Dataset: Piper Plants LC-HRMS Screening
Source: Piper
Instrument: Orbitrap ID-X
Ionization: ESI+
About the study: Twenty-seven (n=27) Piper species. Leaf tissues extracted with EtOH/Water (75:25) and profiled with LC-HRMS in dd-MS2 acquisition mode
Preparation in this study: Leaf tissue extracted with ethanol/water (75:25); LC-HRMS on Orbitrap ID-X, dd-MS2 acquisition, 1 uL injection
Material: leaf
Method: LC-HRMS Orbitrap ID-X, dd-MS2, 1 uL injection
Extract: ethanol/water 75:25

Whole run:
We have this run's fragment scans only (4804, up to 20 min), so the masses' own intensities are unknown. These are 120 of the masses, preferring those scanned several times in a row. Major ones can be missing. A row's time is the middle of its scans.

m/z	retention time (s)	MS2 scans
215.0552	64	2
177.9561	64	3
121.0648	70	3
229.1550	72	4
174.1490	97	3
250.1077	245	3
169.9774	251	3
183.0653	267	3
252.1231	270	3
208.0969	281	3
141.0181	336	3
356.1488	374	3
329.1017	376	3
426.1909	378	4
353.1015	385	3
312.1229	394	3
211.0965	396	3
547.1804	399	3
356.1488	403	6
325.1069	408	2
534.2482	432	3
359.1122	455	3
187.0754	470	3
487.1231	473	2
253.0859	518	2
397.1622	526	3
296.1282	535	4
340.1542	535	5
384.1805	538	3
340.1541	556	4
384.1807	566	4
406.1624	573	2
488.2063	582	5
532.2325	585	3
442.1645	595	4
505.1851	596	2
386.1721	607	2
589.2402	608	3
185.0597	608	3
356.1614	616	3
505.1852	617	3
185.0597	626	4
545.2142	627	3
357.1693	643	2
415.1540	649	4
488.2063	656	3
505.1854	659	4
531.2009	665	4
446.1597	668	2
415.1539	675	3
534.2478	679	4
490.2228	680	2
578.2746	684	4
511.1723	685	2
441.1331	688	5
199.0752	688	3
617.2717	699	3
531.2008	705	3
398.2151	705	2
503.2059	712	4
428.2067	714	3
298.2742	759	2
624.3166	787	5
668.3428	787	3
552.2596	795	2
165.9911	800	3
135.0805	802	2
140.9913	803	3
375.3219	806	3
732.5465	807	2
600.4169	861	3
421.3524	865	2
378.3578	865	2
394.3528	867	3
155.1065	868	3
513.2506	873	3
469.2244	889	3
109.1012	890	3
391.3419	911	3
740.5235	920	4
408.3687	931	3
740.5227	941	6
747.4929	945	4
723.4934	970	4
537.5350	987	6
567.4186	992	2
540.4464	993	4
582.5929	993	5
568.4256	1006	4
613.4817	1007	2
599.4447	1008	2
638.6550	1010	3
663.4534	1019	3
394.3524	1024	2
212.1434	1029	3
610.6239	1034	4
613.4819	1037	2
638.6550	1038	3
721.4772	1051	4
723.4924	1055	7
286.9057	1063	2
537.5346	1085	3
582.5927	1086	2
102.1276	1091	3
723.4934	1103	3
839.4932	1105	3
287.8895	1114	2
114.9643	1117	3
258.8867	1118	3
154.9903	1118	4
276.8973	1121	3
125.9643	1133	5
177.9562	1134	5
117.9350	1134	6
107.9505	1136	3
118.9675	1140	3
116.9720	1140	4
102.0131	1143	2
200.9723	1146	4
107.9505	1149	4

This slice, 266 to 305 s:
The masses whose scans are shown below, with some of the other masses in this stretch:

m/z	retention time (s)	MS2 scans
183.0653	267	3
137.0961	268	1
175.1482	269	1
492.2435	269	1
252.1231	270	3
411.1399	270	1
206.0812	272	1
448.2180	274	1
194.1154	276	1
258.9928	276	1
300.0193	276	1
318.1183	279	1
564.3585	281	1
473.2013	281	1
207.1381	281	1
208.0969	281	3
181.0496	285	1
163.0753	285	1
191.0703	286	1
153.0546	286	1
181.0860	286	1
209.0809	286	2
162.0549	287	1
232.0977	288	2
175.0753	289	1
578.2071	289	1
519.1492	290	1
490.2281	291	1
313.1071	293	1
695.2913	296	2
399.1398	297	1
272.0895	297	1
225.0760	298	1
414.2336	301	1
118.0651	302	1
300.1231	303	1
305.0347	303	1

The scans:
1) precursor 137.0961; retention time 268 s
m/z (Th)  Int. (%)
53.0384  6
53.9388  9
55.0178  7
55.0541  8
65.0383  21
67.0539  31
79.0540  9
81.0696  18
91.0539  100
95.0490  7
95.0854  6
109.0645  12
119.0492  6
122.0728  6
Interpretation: C9H13O+; most likely C9H12O as [M+H]+. No structure assigned. Confidence 0.98.
Structure candidates for C9H12O [M+H]+, most likely first:
1-Phenyl-1-propanol, CCC(O)c1ccccc1: 0.09
(Ethoxymethyl)benzene, CCOCc1ccccc1: 0.06
none of these: 0.85
Assigned peaks:
53.0384 C4H5+ loss of C5H8O
55.0178 C3H3O+ loss of C6H10
55.0541 C4H7+ loss of C5H6O
65.0383 C5H5+ loss of C4H8O
67.0539 C5H7+ loss of C4H6O
79.0540 C6H7+ loss of C3H6O
81.0696 C6H9+ loss of C3H4O
91.0539 C7H7+ loss of C2H6O
95.0490 C6H7O+ loss of C3H6
95.0854 C7H11+ loss of C2H2O
109.0645 C7H9O+ loss of C2H4

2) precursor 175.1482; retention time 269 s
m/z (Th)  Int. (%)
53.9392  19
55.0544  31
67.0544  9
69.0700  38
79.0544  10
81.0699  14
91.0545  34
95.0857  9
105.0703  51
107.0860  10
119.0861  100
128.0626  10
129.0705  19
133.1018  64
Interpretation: Composition C13H19+; not identified further. Confidence 1.00.
Structure candidates for C13H20O [M+H-H2O]+, most likely first:
2,5,5-trimethyl-1,3,6,7-tetrahydronaphthalen-2-ol, CC1(O)CC=C2C(=CCCC2(C)C)C1: 0.12
CC1=CC2=CC(O)CC(C)(C)C2CC1 (in silico): 0.03
none of these: 0.85
Assigned peaks:
55.0544 C4H7+
67.0544 C5H7+
69.0700 C5H9+
79.0544 C6H7+ loss of C7H12
81.0699 C6H9+ loss of C7H10
91.0545 C7H7+ loss of C6H12
95.0857 C7H11+ loss of C6H8
105.0703 C8H9+ loss of C5H10
107.0860 C8H11+ loss of C5H8
119.0861 C9H11+ loss of C4H8
133.1018 C10H13+ loss of C3H6

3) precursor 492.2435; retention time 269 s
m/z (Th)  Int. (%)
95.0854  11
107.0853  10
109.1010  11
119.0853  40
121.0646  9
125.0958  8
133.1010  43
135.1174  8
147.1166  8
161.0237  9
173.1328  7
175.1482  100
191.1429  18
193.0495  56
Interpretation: C22H38NO11+; most likely C22H34O11 as [M+NH4]+. No structure assigned. Confidence 0.93.
Assigned peaks:
95.0854 C7H11+
107.0853 C8H11+
109.1010 C8H13+
119.0853 C9H11+
121.0646 C8H9O+
125.0958 C8H13O+
133.1010 C10H13+
135.1174 C10H15+
147.1166 C11H15+
161.0237 C9H5O3+
173.1328 C13H17+
175.1482 C13H19+
191.1429 C13H19O+
193.0495 C10H9O4+

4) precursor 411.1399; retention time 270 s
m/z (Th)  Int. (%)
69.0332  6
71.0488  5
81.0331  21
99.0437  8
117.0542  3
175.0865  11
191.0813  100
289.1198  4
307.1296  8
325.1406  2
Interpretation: C18H23N2O9+; most likely C18H22N2O9 as [M+H]+. No structure assigned. Confidence 0.96.
Structure candidates for C18H22N2O9 [M+H]+, most likely first:
Cc1cc2[nH]c(=O)c(=O)n(CC(O)C(O)C(O)COC(=O)CC(=O)O)c2cc1C (in silico): 0.19
none of these: 0.81
Assigned peaks:
69.0332 C4H5O+
71.0488 C4H7O+
81.0331 C5H5O+
99.0437 C5H7O2+
175.0865 C10H11N2O+
191.0813 C10H11N2O2+

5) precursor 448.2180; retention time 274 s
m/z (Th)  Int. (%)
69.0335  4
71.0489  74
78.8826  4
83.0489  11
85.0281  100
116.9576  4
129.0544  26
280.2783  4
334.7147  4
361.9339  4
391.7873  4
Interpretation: C20H34NO10+; most likely C20H30O10 as [M+NH4]+. No structure assigned. Confidence 0.98.
Structure candidates for C20H30O10 [M+NH4]+, most likely first:
2-Phenylethyl D-rutinoside, CC1OC(OCC2OC(OCCc3ccccc3)C(O)C(O)C2O)C(O)C(O)C1O: 0.06
CCc1ccc(OC2OC(COC3OC(C)C(O)C(O)C3O)C(O)C(O)C2O)cc1 (in silico): 0.05
none of these: 0.89
Assigned peaks:
69.0335 C4H5O+
71.0489 C4H7O+
83.0489 C5H7O+
85.0281 C4H5O2+
129.0544 C6H9O3+

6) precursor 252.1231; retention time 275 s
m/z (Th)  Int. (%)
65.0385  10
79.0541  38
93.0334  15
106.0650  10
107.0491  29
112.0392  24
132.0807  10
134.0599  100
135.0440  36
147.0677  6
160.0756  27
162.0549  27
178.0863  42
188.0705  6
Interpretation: Composition C13H18NO4+; not identified further. Confidence 1.00.
Assigned peaks:
65.0385 C5H5+
79.0541 C6H7+
93.0334 C6H5O+
106.0650 C7H8N+
107.0491 C7H7O+
112.0392 C5H6NO2+
132.0807 C9H10N+
134.0599 C8H8NO+
135.0440 C8H7O2+
160.0756 C10H10NO+ loss of C3H8O3
162.0549 C9H8NO2+ loss of C4H10O2
178.0863 C10H12NO2+ loss of C3H6O2
188.0705 C11H10NO2+

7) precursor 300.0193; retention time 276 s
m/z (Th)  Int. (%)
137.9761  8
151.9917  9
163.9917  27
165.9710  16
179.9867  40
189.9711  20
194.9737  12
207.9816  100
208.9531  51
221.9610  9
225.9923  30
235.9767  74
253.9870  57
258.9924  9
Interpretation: Likely inorganic or metal-containing ion. Confidence 0.80.

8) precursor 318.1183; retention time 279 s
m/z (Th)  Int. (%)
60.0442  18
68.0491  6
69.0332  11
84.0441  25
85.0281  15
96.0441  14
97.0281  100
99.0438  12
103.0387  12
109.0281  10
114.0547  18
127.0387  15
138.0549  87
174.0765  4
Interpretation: Composition C13H20NO8+; not identified further. Confidence 0.99.
Assigned peaks:
60.0442 C2H6NO+
68.0491 C4H6N+
69.0332 C4H5O+
84.0441 C4H6NO+
85.0281 C4H5O2+
96.0441 C5H6NO+
97.0281 C5H5O2+
99.0438 C5H7O2+
103.0387 C4H7O3+
109.0281 C6H5O2+
114.0547 C5H8NO2+
127.0387 C6H7O3+
138.0549 C7H8NO2+
174.0765 C7H12NO4+

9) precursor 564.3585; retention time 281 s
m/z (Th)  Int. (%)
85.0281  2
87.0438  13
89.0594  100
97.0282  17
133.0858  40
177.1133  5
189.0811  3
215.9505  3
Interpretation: dodecaethylene glycol, OCCOCCOCCOCCOCCOCCOCCOCCOCCOCCOCCOCCO; C24H50O13, [M+NH4]+. No standard was run. Confidence 0.95.
Structure candidates for C24H50O13 [M+NH4]+, most likely first:
dodecaethylene glycol, OCCOCCOCCOCCOCCOCCOCCOCCOCCOCCOCCOCCO: 0.95
none of these: 0.05
Assigned peaks:
87.0438 C4H7O2+
89.0594 C4H9O2+
97.0282 C5H5O2+
133.0858 C6H13O3+

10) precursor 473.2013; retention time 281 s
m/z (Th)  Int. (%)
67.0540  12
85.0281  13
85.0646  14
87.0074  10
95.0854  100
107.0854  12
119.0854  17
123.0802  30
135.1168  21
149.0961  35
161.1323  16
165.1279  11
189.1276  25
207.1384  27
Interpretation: Composition C22H33O11+; not identified further. Confidence 0.99.
Assigned peaks:
67.0540 C5H7+
85.0281 C4H5O2+
85.0646 C5H9O+
87.0074 C3H3O3+
95.0854 C7H11+
107.0854 C8H11+
119.0854 C9H11+
123.0802 C8H11O+
135.1168 C10H15+
149.0961 C10H13O+
161.1323 C12H17+
165.1279 C11H17O+
189.1276 C13H17O+
207.1384 C13H19O2+

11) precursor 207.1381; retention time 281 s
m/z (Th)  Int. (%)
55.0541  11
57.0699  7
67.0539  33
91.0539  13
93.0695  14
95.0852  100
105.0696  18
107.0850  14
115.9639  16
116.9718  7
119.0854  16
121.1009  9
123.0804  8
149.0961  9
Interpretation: Composition C13H19O2+; not identified further. Confidence 1.00.
Assigned peaks:
55.0541 C4H7+
57.0699 C4H9+
67.0539 C5H7+
91.0539 C7H7+
93.0695 C7H9+
95.0852 C7H11+
105.0696 C8H9+
107.0850 C8H11+
119.0854 C9H11+ loss of C4H8O2
121.1009 C9H13+ loss of C4H6O2
123.0804 C8H11O+ loss of C5H8O
149.0961 C10H13O+ loss of C3H6O

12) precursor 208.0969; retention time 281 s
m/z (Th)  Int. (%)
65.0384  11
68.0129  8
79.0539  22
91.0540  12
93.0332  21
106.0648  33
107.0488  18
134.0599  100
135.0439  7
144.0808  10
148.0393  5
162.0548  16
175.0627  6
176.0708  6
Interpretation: C11H14NO3+; most likely C11H13NO3 as [M+H]+. No structure assigned. Confidence 0.87.
Assigned peaks:
65.0384 C5H5+
68.0129 C3H2NO+
79.0539 C6H7+
91.0540 C7H7+
93.0332 C6H5O+
106.0648 C7H8N+
107.0488 C7H7O+
134.0599 C8H8NO+ loss of C3H6O2
135.0439 C8H7O2+ loss of C3H7NO
144.0808 C10H10N+ loss of CH2O2 + H2O
148.0393 C8H6NO2+ loss of C3H8O
162.0548 C9H8NO2+ loss of C2H6O
176.0708 C10H10NO2+ loss of CH4O

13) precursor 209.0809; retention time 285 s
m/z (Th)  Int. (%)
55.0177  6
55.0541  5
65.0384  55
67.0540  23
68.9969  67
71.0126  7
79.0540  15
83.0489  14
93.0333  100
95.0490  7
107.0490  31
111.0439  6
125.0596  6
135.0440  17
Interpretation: Composition C11H13O4+; not identified further. Confidence 1.00.
Assigned peaks:
55.0177 C3H3O+
55.0541 C4H7+
65.0384 C5H5+
67.0540 C5H7+
68.9969 C3HO2+
71.0126 C3H3O2+
79.0540 C6H7+
83.0489 C5H7O+
93.0333 C6H5O+
95.0490 C6H7O+
107.0490 C7H7O+
111.0439 C6H7O2+ loss of C5H6O2
125.0596 C7H9O2+ loss of C4H4O2
135.0440 C8H7O2+ loss of C3H6O2

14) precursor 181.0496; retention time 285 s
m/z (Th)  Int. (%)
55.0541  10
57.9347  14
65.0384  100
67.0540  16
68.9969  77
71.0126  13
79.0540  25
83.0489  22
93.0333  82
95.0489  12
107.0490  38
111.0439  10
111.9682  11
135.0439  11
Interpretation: Composition C9H9O4+; not identified further. Confidence 0.99.
Assigned peaks:
65.0384 C5H5+
67.0540 C5H7+
68.9969 C3HO2+
71.0126 C3H3O2+
79.0540 C6H7+
83.0489 C5H7O+ loss of C4H2O3
93.0333 C6H5O+ loss of C3H4O3
95.0489 C6H7O+ loss of C3H2O3
107.0490 C7H7O+ loss of C2H2O3
111.0439 C6H7O2+ loss of C3H2O2
135.0439 C8H7O2+ loss of CH2O2

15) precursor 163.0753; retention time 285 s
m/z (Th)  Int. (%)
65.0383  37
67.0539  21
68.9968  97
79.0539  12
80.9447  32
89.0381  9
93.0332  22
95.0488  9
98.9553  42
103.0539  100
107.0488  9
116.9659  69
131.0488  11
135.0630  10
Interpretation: C10H11O2+; most likely C10H10O2 as [M+H]+. No structure assigned. Confidence 0.72.
Structure candidates for C10H10O2 [M+H]+, most likely first:
2-Methoxy-4-allylidene-2,5-cyclohexadiene-1-one, C=CC=C1C=CC(=O)C(OC)=C1: 0.15
Methylcinnamate, COC(=O)C=Cc1ccccc1: 0.05
methyl cyclooctatetraenecarboxylate, COC(=O)C1=CC=CC=CC=C1: 0.04
6-[(1Z)-buta-1,3-dienyl]-5-methylpyran-2-one, C=CC=Cc1oc(=O)ccc1C: 0.03
none of these: 0.73
Assigned peaks:
65.0383 C5H5+ loss of C5H6O2
67.0539 C5H7+ loss of C5H4O2
68.9968 C3HO2+ loss of C7H10
79.0539 C6H7+ loss of C4H4O2
89.0381 C7H5+ loss of C3H6O2
93.0332 C6H5O+ loss of C4H6O
95.0488 C6H7O+ loss of C4H4O
103.0539 C8H7+ loss of C2H4O2
107.0488 C7H7O+ loss of C3H4O
131.0488 C9H7O+ loss of CH4O

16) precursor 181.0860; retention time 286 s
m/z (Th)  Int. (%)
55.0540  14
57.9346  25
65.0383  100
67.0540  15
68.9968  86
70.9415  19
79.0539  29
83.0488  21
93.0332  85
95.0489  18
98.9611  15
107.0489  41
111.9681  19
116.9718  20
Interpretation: C10H13O3+; most likely C10H12O3 as [M+H]+. No structure assigned. Confidence 0.84.
Assigned peaks:
55.0540 C4H7+
65.0383 C5H5+
67.0540 C5H7+
68.9968 C3HO2+
79.0539 C6H7+
83.0488 C5H7O+ loss of C5H6O2
93.0332 C6H5O+ loss of C4H8O2
95.0489 C6H7O+ loss of C4H6O2
107.0489 C7H7O+ loss of C3H6O2

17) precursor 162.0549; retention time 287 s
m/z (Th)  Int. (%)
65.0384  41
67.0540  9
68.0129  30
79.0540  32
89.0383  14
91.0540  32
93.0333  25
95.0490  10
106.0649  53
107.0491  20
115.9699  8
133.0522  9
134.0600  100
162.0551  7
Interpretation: Composition C9H8NO2+; not identified further. Confidence 0.99.
Assigned peaks:
65.0384 C5H5+ loss of C4H3NO2
68.0129 C3H2NO+ loss of C6H6O
79.0540 C6H7+ loss of C3HNO2
89.0383 C7H5+ loss of C2H3NO2
91.0540 C7H7+ loss of C2HNO2
93.0333 C6H5O+ loss of C3H3NO
95.0490 C6H7O+ loss of C3HNO
106.0649 C7H8N+ loss of C2O2
107.0491 C7H7O+ loss of C2HNO
134.0600 C8H8NO+ loss of CO
162.0551 C9H8NO2+ (precursor)

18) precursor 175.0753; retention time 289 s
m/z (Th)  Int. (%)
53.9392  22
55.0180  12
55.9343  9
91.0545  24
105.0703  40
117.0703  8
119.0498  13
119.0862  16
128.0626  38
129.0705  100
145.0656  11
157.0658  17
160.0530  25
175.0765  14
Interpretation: Composition C11H11O2+; not identified further. Another ion of the same compound would help confirm this. Confidence 0.95.
Assigned peaks:
55.0180 C3H3O+
91.0545 C7H7+ loss of C4H4O2
105.0703 C8H9+ loss of C3H2O2
117.0703 C9H9+ loss of C2H2O2
119.0498 C8H7O+ loss of C3H4O
119.0862 C9H11+ loss of C2O2
128.0626 C10H8+•
129.0705 C10H9+ loss of CH2O2
175.0765 C11H11O2+ (precursor)

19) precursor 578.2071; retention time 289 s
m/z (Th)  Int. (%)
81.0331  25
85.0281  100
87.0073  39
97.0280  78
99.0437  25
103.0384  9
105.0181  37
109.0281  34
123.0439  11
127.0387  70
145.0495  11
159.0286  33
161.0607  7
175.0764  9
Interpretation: C24H36NO15+; most likely C24H32O15 as [M+NH4]+. No structure assigned. Confidence 0.96.
Assigned peaks:
81.0331 C5H5O+
85.0281 C4H5O2+
87.0073 C3H3O3+
97.0280 C5H5O2+
99.0437 C5H7O2+
103.0384 C4H7O3+
105.0181 C3H5O4+
109.0281 C6H5O2+
123.0439 C7H7O2+
127.0387 C6H7O3+
145.0495 C6H9O4+
159.0286 C6H7O5+

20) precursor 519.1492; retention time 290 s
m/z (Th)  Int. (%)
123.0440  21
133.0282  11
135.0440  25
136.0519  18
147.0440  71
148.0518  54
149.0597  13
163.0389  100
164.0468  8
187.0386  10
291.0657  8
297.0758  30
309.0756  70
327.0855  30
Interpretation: C25H27O12+; most likely C25H26O12 as [M+H]+. No structure assigned. Confidence 0.82.
Assigned peaks:
123.0440 C7H7O2+
133.0282 C8H5O2+
135.0440 C8H7O2+
136.0519 C8H8O2+•
147.0440 C9H7O2+
148.0518 C9H8O2+•
149.0597 C9H9O2+
163.0389 C9H7O3+
187.0386 C11H7O3+
297.0758 C17H13O5+
309.0756 C18H13O5+
327.0855 C18H15O6+

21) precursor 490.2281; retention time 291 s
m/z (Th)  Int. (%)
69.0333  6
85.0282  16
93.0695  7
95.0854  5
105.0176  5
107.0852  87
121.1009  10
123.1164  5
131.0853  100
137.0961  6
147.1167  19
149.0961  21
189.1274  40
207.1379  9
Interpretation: C22H36NO11+; most likely C22H32O11 as [M+NH4]+. No structure assigned. Confidence 0.98.
Assigned peaks:
69.0333 C4H5O+
85.0282 C4H5O2+
93.0695 C7H9+
95.0854 C7H11+
105.0176 C3H5O4+
107.0852 C8H11+
121.1009 C9H13+
123.1164 C9H15+
131.0853 C10H11+
137.0961 C9H13O+
147.1167 C11H15+
149.0961 C10H13O+
189.1274 C13H17O+
207.1379 C13H19O2+

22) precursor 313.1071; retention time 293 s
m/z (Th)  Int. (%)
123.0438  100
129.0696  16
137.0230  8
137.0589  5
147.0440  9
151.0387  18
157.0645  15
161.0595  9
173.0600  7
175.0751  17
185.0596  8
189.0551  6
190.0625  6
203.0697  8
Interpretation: Composition C18H17O5+; not identified further. Confidence 0.99.
Assigned peaks:
123.0438 C7H7O2+
129.0696 C10H9+
137.0230 C7H5O3+
137.0589 C8H9O2+
147.0440 C9H7O2+
151.0387 C8H7O3+
157.0645 C11H9O+
161.0595 C10H9O2+
173.0600 C11H9O2+
175.0751 C11H11O2+
185.0596 C12H9O2+
189.0551 C11H9O3+
203.0697 C12H11O3+

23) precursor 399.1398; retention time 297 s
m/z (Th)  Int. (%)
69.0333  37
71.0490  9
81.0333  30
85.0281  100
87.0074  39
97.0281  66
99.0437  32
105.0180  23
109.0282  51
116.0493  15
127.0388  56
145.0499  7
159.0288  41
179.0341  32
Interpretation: Tentatively N#CC(OC1OC(COC(=O)CC(=O)O)C(O)C(O)C1O)c1ccccc1 or a related isomer (C17H19NO9, [M+NH4]+). Confidence 0.69.
Assigned peaks:
69.0333 C4H5O+
71.0490 C4H7O+
81.0333 C5H5O+
85.0281 C4H5O2+
87.0074 C3H3O3+
97.0281 C5H5O2+
99.0437 C5H7O2+
105.0180 C3H5O4+
109.0282 C6H5O2+
116.0493 C8H6N+
127.0388 C6H7O3+
145.0499 C6H9O4+
159.0288 C6H7O5+
179.0341 C9H7O4+

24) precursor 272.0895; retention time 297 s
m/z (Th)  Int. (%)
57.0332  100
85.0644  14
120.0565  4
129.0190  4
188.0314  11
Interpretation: Small ions: 85.0644 C5H9O+, 57.0332 C3H5O+. Ranked ion formulas (unconfirmed): C8H19NO7P+, score 0.21; C13H15NNaO4+, score 0.13. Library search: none.

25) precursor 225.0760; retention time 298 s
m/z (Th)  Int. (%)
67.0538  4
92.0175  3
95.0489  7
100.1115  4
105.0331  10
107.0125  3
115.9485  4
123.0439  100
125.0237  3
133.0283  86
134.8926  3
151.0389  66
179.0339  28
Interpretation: C11H13O5+; most likely C11H12O5 as [M+H]+. No structure assigned. Confidence 0.96.
Structure candidates for C11H12O5 [M+H]+, most likely first:
CCOC(=O)C=Cc1cc(O)c(O)cc1O (in silico): 0.13
ethyl 3-(2,3,4-trihydroxyphenyl)prop-2-enoate, CCOC(=O)C=Cc1ccc(O)c(O)c1O: 0.08
ethyl 5,6-dihydroxy-2,3-dihydro-1-benzofuran-2-carboxylate, CCOC(=O)C1Cc2cc(O)c(O)cc2O1: 0.04
none of these: 0.75
Assigned peaks:
95.0489 C6H7O+
105.0331 C7H5O+
123.0439 C7H7O2+
133.0283 C8H5O2+ loss of C3H8O3
151.0389 C8H7O3+ loss of C3H6O2
179.0339 C9H7O4+ loss of C2H6O

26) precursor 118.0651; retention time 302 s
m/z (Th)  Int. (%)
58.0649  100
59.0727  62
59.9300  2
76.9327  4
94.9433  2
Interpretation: Composition C8H8N+; not identified further.

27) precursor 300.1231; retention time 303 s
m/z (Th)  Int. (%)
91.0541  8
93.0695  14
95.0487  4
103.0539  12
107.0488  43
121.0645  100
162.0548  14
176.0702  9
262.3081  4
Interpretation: C17H18NO4+; most likely C17H17NO4 as [M+H]+. No structure assigned. Confidence 0.71.
Assigned peaks:
91.0541 C7H7+
93.0695 C7H9+
103.0539 C8H7+
107.0488 C7H7O+
121.0645 C8H9O+
162.0548 C9H8NO2+
176.0702 C10H10NO2+

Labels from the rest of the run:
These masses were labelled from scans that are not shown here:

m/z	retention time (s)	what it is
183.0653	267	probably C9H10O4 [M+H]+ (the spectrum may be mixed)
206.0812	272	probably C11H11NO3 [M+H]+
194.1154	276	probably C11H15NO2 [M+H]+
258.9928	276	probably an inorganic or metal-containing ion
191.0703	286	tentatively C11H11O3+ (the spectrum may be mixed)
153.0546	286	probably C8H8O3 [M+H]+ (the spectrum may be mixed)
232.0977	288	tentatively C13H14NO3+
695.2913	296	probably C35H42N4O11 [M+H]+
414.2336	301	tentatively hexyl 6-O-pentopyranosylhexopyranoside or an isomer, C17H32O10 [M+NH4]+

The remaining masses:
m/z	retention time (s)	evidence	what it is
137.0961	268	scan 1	probably C9H12O [M+H]+
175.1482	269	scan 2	C13H19+
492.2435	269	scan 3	probably C22H34O11 [M+NH4]+
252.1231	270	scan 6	C13H18NO4+
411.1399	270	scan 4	probably C18H22N2O9 [M+H]+
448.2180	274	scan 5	probably C20H30O10 [M+NH4]+
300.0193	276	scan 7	probably an inorganic or metal-containing ion
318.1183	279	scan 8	C13H20NO8+
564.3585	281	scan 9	dodecaethylene glycol, C24H50O13 [M+NH4]+, usually a lab contaminant
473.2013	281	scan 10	C22H33O11+
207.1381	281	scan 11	C13H19O2+
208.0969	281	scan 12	probably C11H13NO3 [M+H]+
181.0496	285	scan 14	C9H9O4+
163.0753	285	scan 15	probably C10H10O2 [M+H]+
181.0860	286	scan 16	probably C10H12O3 [M+H]+
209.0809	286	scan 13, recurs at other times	C11H13O4+ (perhaps background, or a peak's tail)
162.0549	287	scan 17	C9H8NO2+
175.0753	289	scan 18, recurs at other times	probably C11H11O2+ (perhaps background, or a peak's tail)
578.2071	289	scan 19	probably C24H32O15 [M+NH4]+
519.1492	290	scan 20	probably C25H26O12 [M+H]+
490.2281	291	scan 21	probably C22H32O11 [M+NH4]+
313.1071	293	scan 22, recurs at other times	C18H17O5+ (perhaps background, or a peak's tail)
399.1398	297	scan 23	tentatively N#CC(OC1OC(COC(=O)CC(=O)O)C(O)C(O)C1O)c1ccccc1 or an isomer, C17H19NO9 [M+NH4]+
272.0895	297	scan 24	unknown
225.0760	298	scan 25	probably C11H12O5 [M+H]+
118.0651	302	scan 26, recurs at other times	probably C8H8N+ (perhaps background, or a peak's tail)
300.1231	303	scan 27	probably C17H17NO4 [M+H]+
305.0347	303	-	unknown